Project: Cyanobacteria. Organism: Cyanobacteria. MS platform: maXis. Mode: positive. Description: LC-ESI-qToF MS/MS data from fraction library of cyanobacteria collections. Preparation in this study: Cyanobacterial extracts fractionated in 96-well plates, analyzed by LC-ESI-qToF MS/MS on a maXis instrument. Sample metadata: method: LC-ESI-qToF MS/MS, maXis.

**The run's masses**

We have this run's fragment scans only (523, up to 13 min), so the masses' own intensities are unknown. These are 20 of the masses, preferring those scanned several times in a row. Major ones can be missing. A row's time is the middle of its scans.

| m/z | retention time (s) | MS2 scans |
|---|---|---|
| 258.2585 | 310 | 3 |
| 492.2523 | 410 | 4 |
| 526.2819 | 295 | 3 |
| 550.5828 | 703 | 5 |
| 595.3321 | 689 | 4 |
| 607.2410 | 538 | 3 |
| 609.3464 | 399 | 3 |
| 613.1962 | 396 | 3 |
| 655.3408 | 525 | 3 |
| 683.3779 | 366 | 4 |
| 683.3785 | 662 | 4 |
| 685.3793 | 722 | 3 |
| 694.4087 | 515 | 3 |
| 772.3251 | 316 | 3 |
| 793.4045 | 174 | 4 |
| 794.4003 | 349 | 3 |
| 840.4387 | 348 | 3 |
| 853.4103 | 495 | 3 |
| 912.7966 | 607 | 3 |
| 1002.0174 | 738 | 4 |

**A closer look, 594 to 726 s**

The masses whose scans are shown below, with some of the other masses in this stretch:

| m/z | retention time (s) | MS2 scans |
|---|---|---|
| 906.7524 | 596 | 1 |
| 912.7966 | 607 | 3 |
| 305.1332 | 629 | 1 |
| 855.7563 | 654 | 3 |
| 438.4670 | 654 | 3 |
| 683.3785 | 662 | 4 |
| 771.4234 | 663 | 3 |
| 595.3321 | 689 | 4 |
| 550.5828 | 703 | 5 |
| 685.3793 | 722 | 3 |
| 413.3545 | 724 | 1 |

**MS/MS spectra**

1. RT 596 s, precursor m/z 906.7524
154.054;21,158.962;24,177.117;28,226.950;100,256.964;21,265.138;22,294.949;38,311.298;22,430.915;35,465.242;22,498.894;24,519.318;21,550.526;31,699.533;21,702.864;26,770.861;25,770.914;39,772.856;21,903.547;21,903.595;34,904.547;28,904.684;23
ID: Tentative composition C58H100NO6+. Much of the strong signal is not assigned to this ion.

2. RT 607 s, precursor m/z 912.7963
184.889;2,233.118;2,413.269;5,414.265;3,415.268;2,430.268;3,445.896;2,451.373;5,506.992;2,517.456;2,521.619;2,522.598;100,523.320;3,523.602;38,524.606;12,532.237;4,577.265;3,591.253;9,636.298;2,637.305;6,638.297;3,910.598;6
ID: Tentative composition C58H106NO6+. A better scan would help confirm this.
Peak formulas, by exact mass:
  522.598 C36H76N+
  451.373 C28H51O4+
  413.269 C26H37O4+

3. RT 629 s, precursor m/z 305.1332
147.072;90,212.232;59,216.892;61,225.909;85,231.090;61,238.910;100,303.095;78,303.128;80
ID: Tentative composition C24H17+. Possibly formed in the source.

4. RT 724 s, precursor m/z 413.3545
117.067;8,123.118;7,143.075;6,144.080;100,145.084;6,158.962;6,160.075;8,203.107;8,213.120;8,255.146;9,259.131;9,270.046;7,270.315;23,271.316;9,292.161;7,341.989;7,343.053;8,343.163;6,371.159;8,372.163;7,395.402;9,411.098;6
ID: Likely formula C27H44N2O ([M+H]+, ion C27H45N2O+). Likely class: Indoles and derivatives.
Structure candidates for C27H44N2O [M+H]+, most likely first:
  Heptadecanoic acid tryptamide, CCCCCCCCCCCCCCCCC(=O)NCCc1c[nH]c2ccccc12: 21%
  none of these: 79%
Peak formulas, by exact mass:
  270.315 C18H40N+
  160.075 C10H10NO+
  144.080 C10H10N+
  123.118 C9H15+

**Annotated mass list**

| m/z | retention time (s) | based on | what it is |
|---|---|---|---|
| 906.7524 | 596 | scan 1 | tentatively C58H100NO6+ (the spectrum may be mixed) |
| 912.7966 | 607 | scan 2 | tentatively C58H106NO6+ |
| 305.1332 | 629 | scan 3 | tentatively C24H17+ |
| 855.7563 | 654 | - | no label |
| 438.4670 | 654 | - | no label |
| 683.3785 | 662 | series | likely a PEG-type polymer or detergent, in a series with steps of C2H4O |
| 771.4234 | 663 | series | likely a PEG-type polymer or detergent, in a series with steps of C2H4O |
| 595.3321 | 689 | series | likely a PEG-type polymer or detergent, in a series with steps of C2H4O |
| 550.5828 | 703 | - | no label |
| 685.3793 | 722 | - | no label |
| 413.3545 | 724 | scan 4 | probably C27H44N2O [M+H]+ |